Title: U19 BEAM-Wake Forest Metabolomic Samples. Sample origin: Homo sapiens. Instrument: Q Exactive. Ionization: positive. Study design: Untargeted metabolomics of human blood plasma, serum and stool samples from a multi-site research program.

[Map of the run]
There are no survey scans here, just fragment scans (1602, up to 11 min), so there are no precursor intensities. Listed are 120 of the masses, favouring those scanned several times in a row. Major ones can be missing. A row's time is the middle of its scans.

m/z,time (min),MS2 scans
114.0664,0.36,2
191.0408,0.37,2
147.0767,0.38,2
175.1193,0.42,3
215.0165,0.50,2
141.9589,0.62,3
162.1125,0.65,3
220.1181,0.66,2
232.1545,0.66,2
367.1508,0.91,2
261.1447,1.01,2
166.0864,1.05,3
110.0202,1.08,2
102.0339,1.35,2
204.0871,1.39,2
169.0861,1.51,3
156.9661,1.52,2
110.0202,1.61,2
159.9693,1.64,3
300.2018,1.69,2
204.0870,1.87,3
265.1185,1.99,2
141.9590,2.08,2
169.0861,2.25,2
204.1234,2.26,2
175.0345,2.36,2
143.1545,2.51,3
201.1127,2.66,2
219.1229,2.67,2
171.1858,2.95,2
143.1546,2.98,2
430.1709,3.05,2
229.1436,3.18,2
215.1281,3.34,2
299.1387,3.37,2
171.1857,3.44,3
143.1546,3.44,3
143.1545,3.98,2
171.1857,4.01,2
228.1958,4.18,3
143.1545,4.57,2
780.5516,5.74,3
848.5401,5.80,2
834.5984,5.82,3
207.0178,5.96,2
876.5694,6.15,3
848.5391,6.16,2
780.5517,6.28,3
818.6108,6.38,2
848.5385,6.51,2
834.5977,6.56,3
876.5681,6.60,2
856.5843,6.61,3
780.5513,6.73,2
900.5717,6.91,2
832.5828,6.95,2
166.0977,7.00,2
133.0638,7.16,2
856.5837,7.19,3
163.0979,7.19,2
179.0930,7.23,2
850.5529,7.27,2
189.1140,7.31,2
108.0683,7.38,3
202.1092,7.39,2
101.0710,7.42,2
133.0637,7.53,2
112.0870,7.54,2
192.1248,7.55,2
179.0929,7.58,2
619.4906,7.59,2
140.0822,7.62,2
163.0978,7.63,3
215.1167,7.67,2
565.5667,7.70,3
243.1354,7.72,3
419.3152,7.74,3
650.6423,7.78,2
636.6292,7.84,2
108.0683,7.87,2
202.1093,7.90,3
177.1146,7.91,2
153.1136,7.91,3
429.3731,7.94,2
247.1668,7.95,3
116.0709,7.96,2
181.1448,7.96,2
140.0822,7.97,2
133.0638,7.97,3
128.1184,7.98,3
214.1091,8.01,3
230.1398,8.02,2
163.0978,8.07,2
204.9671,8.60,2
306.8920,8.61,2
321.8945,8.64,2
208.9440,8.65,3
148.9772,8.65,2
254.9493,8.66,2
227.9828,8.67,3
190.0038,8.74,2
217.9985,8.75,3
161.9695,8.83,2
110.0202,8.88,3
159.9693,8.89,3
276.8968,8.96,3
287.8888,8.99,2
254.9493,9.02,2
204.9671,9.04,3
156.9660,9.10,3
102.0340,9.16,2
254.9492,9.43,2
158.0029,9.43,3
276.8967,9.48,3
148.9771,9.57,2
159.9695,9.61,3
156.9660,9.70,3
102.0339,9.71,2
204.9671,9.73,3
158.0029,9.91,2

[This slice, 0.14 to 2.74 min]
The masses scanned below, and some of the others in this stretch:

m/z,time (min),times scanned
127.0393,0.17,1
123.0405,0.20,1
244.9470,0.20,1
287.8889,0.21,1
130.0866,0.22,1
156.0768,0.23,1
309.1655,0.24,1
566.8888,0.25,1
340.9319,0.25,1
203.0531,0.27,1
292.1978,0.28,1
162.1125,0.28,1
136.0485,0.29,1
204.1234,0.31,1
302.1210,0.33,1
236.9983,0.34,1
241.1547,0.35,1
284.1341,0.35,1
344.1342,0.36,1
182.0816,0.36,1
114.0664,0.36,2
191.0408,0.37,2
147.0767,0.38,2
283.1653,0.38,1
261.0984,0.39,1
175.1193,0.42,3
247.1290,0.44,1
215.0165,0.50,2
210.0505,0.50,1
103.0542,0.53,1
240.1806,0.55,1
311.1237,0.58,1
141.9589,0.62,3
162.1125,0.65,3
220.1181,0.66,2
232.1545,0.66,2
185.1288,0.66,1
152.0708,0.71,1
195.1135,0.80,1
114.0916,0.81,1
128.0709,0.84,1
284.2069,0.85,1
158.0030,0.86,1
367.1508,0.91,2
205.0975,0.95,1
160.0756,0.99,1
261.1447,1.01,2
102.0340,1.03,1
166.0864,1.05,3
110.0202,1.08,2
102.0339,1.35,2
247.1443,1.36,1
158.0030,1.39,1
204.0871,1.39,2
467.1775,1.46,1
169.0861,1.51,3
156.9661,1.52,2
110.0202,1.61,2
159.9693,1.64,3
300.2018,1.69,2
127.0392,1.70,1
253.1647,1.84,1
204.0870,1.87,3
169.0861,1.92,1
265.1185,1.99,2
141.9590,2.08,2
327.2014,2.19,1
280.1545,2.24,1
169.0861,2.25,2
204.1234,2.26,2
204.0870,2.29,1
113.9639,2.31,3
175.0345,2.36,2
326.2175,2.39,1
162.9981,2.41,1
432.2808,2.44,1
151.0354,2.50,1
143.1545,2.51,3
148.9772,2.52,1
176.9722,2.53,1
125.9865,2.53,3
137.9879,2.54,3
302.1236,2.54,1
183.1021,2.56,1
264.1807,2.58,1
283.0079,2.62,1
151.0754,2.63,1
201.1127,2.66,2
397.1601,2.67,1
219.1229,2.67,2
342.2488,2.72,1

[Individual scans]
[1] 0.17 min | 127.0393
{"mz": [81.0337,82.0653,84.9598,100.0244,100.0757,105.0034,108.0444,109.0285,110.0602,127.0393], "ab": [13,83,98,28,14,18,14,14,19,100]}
Ion formula probably C6H7O3+. A better scan would help confirm this. Much of the strong signal is not assigned to this ion.

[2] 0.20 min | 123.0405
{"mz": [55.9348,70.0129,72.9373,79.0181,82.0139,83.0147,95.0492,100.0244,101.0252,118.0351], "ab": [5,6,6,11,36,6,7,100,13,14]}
Likely magnesium adduct ion: MgC4H7N2O+. (p = 0.60)

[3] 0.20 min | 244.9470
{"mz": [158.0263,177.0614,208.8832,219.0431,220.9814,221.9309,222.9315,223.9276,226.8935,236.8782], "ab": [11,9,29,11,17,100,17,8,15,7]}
Reads as inorganic or metal-containing ion. (p = 0.80)

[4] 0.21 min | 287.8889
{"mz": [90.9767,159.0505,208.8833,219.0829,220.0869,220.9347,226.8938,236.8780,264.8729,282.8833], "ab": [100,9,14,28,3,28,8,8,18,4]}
Reads as inorganic or metal-containing ion. (p = 0.80)

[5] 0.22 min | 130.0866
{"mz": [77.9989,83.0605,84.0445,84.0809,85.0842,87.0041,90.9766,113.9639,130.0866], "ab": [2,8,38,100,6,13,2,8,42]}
Ion C6H12NO2+, likely [M+H]+ of C6H11NO2; structure open. A better scan would help confirm this. (p = 0.89).
Structure candidates for C6H11NO2 [M+H]+, most likely first:
- Pipecolic acid, O=C(O)C1CCCCN1, p=0.30
- N-Methyl-L-proline, CN1CCCC1C(=O)O, p=0.03
- 4-Methyl-2-pyroolidine carboxylic acid, CC1CNC(C(=O)O)C1, p=0.03
- none of these, p=0.64
Peak assignments:
- 130.0866 = C6H12NO2+ precursor
- 84.0809 = C5H10N+ (loss of CH2O2)
- 84.0445 = C4H6NO+ (loss of C2H6O)

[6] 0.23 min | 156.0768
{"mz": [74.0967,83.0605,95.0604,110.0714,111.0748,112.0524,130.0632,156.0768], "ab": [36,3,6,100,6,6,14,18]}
[M+H]+ of C6H9N3O2, probably histidine, NC(Cc1c[nH]cn1)C(=O)O. (p = 0.90). Likely class: Carboxylic acids and derivatives.
Structure candidates for C6H9N3O2 [M+H]+, most likely first:
- histidine, NC(Cc1c[nH]cn1)C(=O)O, p=0.90
- none of these, p=0.10
Peak assignments:
- 156.0768 = C6H10N3O2+ precursor
- 110.0714 = C5H8N3+ histidine immonium
- 95.0604 = C5H7N2+ (loss of CH3NO2)

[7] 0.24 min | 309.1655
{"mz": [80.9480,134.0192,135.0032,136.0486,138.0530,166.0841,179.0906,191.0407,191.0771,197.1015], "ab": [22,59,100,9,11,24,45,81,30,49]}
Composition C12H25N2O7+; not identified further. A better scan would help confirm this.

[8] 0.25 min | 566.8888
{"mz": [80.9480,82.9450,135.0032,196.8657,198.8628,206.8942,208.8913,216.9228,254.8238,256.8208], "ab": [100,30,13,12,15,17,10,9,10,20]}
Reads as salt cluster ion. (p = 0.80)

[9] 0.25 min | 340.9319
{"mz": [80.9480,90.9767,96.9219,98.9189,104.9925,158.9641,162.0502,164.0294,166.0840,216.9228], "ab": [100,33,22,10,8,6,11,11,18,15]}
Reads as inorganic or metal-containing ion. (p = 0.80)

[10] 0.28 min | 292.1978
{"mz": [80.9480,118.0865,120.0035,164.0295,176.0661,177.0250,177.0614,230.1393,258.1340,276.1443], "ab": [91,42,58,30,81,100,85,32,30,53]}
No confident match or formula.

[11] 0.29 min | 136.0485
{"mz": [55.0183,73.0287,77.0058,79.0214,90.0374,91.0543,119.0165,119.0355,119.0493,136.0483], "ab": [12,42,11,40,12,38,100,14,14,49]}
By mass alone: 73.0287 C3H5O2+, 55.0183 C3H3O+.

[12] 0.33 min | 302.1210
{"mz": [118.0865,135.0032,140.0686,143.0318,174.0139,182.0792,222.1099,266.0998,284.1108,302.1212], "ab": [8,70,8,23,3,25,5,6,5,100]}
Composition C11H21NNaO7+; not identified further.

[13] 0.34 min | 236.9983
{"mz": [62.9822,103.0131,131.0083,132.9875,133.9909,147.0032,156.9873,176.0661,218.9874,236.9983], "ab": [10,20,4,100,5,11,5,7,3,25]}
Reads as inorganic or metal-containing ion. A better scan would help confirm this. (p = 0.78)

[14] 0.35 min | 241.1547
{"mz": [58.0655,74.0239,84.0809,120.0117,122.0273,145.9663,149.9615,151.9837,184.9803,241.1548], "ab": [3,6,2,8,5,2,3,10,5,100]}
Composition C12H21N2O3+; not identified further. A better scan would help confirm this.

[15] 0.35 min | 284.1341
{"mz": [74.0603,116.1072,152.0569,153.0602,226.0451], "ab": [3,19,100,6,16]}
Ion formula probably C10H22NO8+. This ion alone may not settle the call.

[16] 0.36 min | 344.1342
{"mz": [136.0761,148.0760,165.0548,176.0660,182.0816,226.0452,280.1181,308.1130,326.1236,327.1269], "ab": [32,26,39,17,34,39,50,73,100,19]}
Ion C15H22NO8+, likely [M+H]+ of C15H21NO8; structure open. (p = 0.96). Likely class: Carboxylic acids and derivatives.
Structure candidates for C15H21NO8 [M+H]+, most likely first:
- N-(1-deoxy-fructopyranos-1-yl)-tyrosine betaine, O=C(O)C(Cc1ccc(O)cc1)NCC1(O)OCC(O)C(O)C1O, p=0.18
- N-Fructosyl tyrosine, O=C(O)C(Cc1ccc(O)cc1)NCC1(O)OC(CO)C(O)C1O, p=0.17
- O=C(O)C(Cc1ccc(O)cc1)NCC(=O)C(O)C(O)C(O)CO, p=0.03
- none of these, p=0.62
Peak assignments:
- 326.1236 = C15H20NO7+ (loss of H2O)
- 308.1130 = C15H18NO6+ (loss of 2 H2O)
- 280.1181 = C14H18NO5+ (loss of CH2O2 + H2O)
- 182.0816 = C9H12NO3+
- 165.0548 = C9H9O3+
- 148.0760 = C9H10NO+
- 136.0761 = C8H10NO+

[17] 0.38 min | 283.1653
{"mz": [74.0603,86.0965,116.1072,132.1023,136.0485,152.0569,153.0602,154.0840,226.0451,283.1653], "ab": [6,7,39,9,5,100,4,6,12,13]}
By mass alone: 132.1023 C6H14NO2+, 116.1072 C6H14NO+, 86.0965 C5H12N+, 74.0603 C3H8NO+.

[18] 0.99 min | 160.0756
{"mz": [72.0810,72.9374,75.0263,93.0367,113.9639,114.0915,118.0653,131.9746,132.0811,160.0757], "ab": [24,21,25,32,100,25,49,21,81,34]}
[M+H]+ of C10H9NO, probably Indole-3-acetaldehyde, O=CCc1c[nH]c2ccccc12.

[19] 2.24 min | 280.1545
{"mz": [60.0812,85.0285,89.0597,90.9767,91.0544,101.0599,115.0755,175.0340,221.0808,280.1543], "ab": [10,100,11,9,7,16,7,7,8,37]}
Composition C15H22NO4+; not identified further. (p = 1.00). Likely class: Fatty Acyls.
Peak assignments:
- 280.1543 = C15H22NO4+ precursor
- 221.0808 = C12H13O4+ (loss of C3H9N)
- 115.0755 = C6H11O2+
- 101.0599 = C5H9O2+
- 91.0544 = C7H7+
- 85.0285 = C4H5O2+
- 60.0812 = C3H10N+

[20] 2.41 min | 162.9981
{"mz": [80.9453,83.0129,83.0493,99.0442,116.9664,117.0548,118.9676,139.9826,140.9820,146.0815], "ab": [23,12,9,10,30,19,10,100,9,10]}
Reads as inorganic or metal-containing ion. A better scan would help confirm this. (p = 0.78)

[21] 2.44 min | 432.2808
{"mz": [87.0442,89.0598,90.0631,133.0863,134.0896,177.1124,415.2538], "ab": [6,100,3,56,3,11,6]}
[M+NH4]+ of C18H38O10, probably Nonaethylene glycol, OCCOCCOCCOCCOCCOCCOCCOCCOCCO. (p = 0.88).
Structure candidates for C18H38O10 [M+NH4]+, most likely first:
- Nonaethylene glycol, OCCOCCOCCOCCOCCOCCOCCOCCOCCO, p=0.88
- none of these, p=0.12
Peak assignments:
- 415.2538 = C18H39O10+ (loss of NH3)
- 177.1124 = C8H17O4+
- 133.0863 = C6H13O3+
- 89.0598 = C4H9O2+
- 87.0442 = C4H7O2+

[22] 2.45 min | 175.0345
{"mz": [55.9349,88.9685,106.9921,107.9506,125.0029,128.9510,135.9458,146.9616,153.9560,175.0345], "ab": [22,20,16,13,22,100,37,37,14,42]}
Reads as inorganic or metal-containing ion. A better scan would help confirm this. (p = 0.78)

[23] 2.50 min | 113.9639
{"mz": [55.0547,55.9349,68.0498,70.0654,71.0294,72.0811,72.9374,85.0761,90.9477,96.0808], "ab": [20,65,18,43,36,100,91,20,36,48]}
Likely iron adduct ion: FeC2H4NO+. A better scan would help confirm this. (p = 0.95)

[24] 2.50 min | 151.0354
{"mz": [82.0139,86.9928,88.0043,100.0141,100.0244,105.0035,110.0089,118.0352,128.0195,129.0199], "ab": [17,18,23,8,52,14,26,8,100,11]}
Likely magnesium adduct ion: MgC5H7N2O2+. (p = 0.79)

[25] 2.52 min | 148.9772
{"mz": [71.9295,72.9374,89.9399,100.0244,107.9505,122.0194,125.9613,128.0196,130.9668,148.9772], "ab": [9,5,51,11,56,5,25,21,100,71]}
Reads as inorganic or metal-containing ion. (p = 0.80)

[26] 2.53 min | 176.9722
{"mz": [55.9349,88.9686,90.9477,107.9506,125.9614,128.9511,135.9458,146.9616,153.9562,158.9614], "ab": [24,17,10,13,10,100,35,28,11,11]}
Reads as inorganic or metal-containing ion. (p = 0.80)

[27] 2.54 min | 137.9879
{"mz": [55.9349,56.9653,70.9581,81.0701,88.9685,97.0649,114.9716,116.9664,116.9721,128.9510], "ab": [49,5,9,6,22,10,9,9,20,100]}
Reads as inorganic or metal-containing ion. (p = 0.80)

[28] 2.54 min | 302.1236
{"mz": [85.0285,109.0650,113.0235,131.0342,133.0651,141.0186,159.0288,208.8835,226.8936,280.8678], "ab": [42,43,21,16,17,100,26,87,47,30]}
Likely P-cresol glucuronide, Cc1ccc(OC2OC(C(=O)O)C(O)C(O)C2O)cc1 or a close isomer (C13H16O7, [M+NH4]+). (p = 0.80). Likely class: Organooxygen compounds.
Structure candidates for C13H16O7 [M+NH4]+, most likely first:
- P-cresol glucuronide, Cc1ccc(OC2OC(C(=O)O)C(O)C(O)C2O)cc1, p=0.19
- 3,4,5-trihydroxy-6-(3-methylphenoxy)oxane-2-carboxylic acid, Cc1cccc(OC2OC(C(=O)O)C(O)C(O)C2O)c1 (in silico), p=0.03
- none of these, p=0.78
Peak assignments:
- 159.0288 = C6H7O5+
- 141.0186 = C6H5O4+
- 133.0651 = C9H9O+
- 131.0342 = C5H7O4+
- 113.0235 = C5H5O3+
- 109.0650 = C7H9O+
- 85.0285 = C4H5O2+

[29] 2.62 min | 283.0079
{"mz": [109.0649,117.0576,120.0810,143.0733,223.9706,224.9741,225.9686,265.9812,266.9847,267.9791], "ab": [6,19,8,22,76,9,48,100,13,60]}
Ion C11H12BrN2O2+, likely [M+H]+ of C11H11BrN2O2; structure open. (p = 1.00). Likely class: Indoles and derivatives.
Structure candidates for C11H11BrN2O2 [M+H]+, most likely first:
- 2-amino-3-(6-bromo-1H-indol-3-yl)propanoic acid, NC(Cc1c[nH]c2cc(Br)ccc12)C(=O)O, p=0.28
- 5-Bromo-tryptophan, NC(Cc1c[nH]c2ccc(Br)cc12)C(=O)O, p=0.23
- none of these, p=0.49
Peak assignments:
- 265.9812 = C11H9BrNO2+ (loss of NH3)
- 223.9706 = C9H7BrNO+ (loss of C2H5NO)
- 143.0733 = C10H9N+•
- 120.0810 = C8H10N+
- 117.0576 = C8H7N+•
- 109.0649 = C7H9O+

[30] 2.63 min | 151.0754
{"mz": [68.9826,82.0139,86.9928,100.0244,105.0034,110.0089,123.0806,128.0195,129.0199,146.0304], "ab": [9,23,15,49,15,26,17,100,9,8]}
Composition C9H11O2+; not identified further. Possibly formed in the source. Much of the strong signal is not assigned to this ion.

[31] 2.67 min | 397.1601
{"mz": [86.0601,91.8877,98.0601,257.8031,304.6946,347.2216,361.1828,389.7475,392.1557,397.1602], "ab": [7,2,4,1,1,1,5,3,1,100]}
Neutral losses: HCl to 361.1828. By mass alone: 98.0601 C5H8NO+, 86.0601 C4H8NO+.

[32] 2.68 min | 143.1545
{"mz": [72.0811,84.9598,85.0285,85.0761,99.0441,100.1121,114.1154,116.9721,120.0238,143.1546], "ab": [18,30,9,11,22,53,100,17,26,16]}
Ion C8H19N2+, likely [M+H]+ of C8H18N2; structure open. (p = 0.85).
Peak assignments:
- 143.1546 = C8H19N2+ precursor
- 100.1121 = C6H14N+ (loss of C2H5N)
- 85.0761 = C4H9N2+ (loss of C4H10)
- 72.0811 = C4H10N+ (loss of C4H9N)

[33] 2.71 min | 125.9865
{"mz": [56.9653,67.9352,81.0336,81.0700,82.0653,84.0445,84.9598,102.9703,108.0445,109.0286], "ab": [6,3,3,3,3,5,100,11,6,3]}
Likely calcium adduct ion: CaC3H4NO2+. (p = 0.65)

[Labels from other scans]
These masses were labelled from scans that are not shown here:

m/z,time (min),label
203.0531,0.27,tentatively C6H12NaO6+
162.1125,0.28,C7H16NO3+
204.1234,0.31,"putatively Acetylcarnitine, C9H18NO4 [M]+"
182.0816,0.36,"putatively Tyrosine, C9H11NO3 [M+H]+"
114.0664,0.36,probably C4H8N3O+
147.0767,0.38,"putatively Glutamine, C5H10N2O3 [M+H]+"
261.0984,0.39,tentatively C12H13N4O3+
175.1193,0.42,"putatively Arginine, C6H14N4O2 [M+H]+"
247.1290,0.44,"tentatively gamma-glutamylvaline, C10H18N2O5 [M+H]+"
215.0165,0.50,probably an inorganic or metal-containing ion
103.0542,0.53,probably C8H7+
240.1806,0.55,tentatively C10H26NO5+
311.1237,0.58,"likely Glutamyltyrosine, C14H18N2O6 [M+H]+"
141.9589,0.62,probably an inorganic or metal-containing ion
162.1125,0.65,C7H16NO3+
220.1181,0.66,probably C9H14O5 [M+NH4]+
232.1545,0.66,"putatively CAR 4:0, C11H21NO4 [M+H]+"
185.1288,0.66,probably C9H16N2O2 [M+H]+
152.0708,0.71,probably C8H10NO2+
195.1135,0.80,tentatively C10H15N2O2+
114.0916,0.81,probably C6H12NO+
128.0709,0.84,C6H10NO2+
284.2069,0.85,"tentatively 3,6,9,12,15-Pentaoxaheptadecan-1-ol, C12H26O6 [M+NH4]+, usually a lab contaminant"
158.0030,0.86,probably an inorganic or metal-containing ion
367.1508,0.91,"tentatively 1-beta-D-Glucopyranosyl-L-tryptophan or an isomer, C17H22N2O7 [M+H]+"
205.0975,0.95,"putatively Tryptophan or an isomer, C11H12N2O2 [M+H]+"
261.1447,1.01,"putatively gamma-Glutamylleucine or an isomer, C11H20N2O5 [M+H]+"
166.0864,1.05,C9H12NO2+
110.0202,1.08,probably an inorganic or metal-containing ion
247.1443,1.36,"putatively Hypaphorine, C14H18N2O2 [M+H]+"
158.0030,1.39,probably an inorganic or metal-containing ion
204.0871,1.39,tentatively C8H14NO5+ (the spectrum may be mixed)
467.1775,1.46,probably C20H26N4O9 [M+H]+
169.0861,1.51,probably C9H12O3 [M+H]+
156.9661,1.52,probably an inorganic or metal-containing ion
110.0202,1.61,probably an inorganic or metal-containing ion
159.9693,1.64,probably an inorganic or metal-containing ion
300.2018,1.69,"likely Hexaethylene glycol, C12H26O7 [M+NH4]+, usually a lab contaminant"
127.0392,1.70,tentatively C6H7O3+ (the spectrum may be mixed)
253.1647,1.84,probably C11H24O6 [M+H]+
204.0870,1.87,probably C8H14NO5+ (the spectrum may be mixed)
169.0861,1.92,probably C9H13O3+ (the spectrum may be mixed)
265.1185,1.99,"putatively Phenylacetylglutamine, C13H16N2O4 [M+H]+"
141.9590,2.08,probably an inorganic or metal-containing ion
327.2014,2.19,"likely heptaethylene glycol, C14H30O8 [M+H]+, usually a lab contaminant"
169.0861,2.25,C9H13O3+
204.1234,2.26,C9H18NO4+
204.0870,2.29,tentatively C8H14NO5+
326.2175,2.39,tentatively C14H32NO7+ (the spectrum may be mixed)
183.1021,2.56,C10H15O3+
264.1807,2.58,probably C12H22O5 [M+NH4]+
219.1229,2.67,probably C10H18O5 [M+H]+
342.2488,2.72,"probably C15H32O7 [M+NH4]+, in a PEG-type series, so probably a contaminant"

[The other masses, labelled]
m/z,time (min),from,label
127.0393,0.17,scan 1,tentatively C6H7O3+ (the spectrum may be mixed)
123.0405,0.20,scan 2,probably a magnesium adduct ion
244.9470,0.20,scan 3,probably an inorganic or metal-containing ion
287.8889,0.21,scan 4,probably an inorganic or metal-containing ion
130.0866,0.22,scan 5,probably C6H11NO2 [M+H]+
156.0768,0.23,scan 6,"likely histidine, C6H9N3O2 [M+H]+"
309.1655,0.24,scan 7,probably C12H25N2O7+
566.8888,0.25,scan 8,probably a salt cluster ion
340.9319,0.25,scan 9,probably an inorganic or metal-containing ion
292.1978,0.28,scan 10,unassigned
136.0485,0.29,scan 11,unassigned
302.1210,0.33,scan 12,probably C11H21NNaO7+
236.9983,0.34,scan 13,probably an inorganic or metal-containing ion
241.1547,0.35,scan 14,probably C12H21N2O3+
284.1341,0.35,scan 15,tentatively C10H22NO8+
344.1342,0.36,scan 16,probably C15H21NO8 [M+H]+
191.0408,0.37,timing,probably [M+2Na-H]+ of the molecule that gives 147.0767 (putatively Glutamine)
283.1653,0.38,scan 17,unassigned
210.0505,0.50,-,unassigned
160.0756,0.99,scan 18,"likely Indole-3-acetaldehyde, C10H9NO [M+H]+"
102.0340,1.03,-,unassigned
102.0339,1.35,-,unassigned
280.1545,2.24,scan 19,C15H22NO4+
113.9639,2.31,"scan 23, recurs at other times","probably an iron adduct ion (perhaps background, or a peak's tail)"
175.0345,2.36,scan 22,probably an inorganic or metal-containing ion
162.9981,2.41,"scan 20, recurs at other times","probably an inorganic or metal-containing ion (perhaps background, or a peak's tail)"
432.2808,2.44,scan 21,"likely Nonaethylene glycol, C18H38O10 [M+NH4]+, usually a lab contaminant"
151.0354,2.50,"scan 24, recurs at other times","probably a magnesium adduct ion (perhaps background, or a peak's tail)"
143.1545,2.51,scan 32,probably C8H18N2 [M+H]+
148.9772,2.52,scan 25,probably an inorganic or metal-containing ion
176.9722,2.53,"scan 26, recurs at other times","probably an inorganic or metal-containing ion (perhaps background, or a peak's tail)"
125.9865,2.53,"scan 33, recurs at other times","probably a calcium adduct ion (perhaps background, or a peak's tail)"
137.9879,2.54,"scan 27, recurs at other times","probably an inorganic or metal-containing ion (perhaps background, or a peak's tail)"
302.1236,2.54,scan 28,"likely P-cresol glucuronide or an isomer, C13H16O7 [M+NH4]+"
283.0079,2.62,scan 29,probably C11H11BrN2O2 [M+H]+
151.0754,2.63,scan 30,probably C9H11O2+ (the spectrum may be mixed)
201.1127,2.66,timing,probably [M+H-H2O]+ of the molecule that gives 219.1229 (C10H18O5)
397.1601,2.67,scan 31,unassigned

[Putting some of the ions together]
- At 0.38 min, 2 masses probably come from one molecule, putatively Glutamine (C5H10N2O3): 147.0767 [M+H]+ and 191.0408 [M+2Na-H]+.
- At 2.67 min, 2 masses probably come from one molecule, C10H18O5: 219.1229 [M+H]+ and 201.1127 [M+H-H2O]+.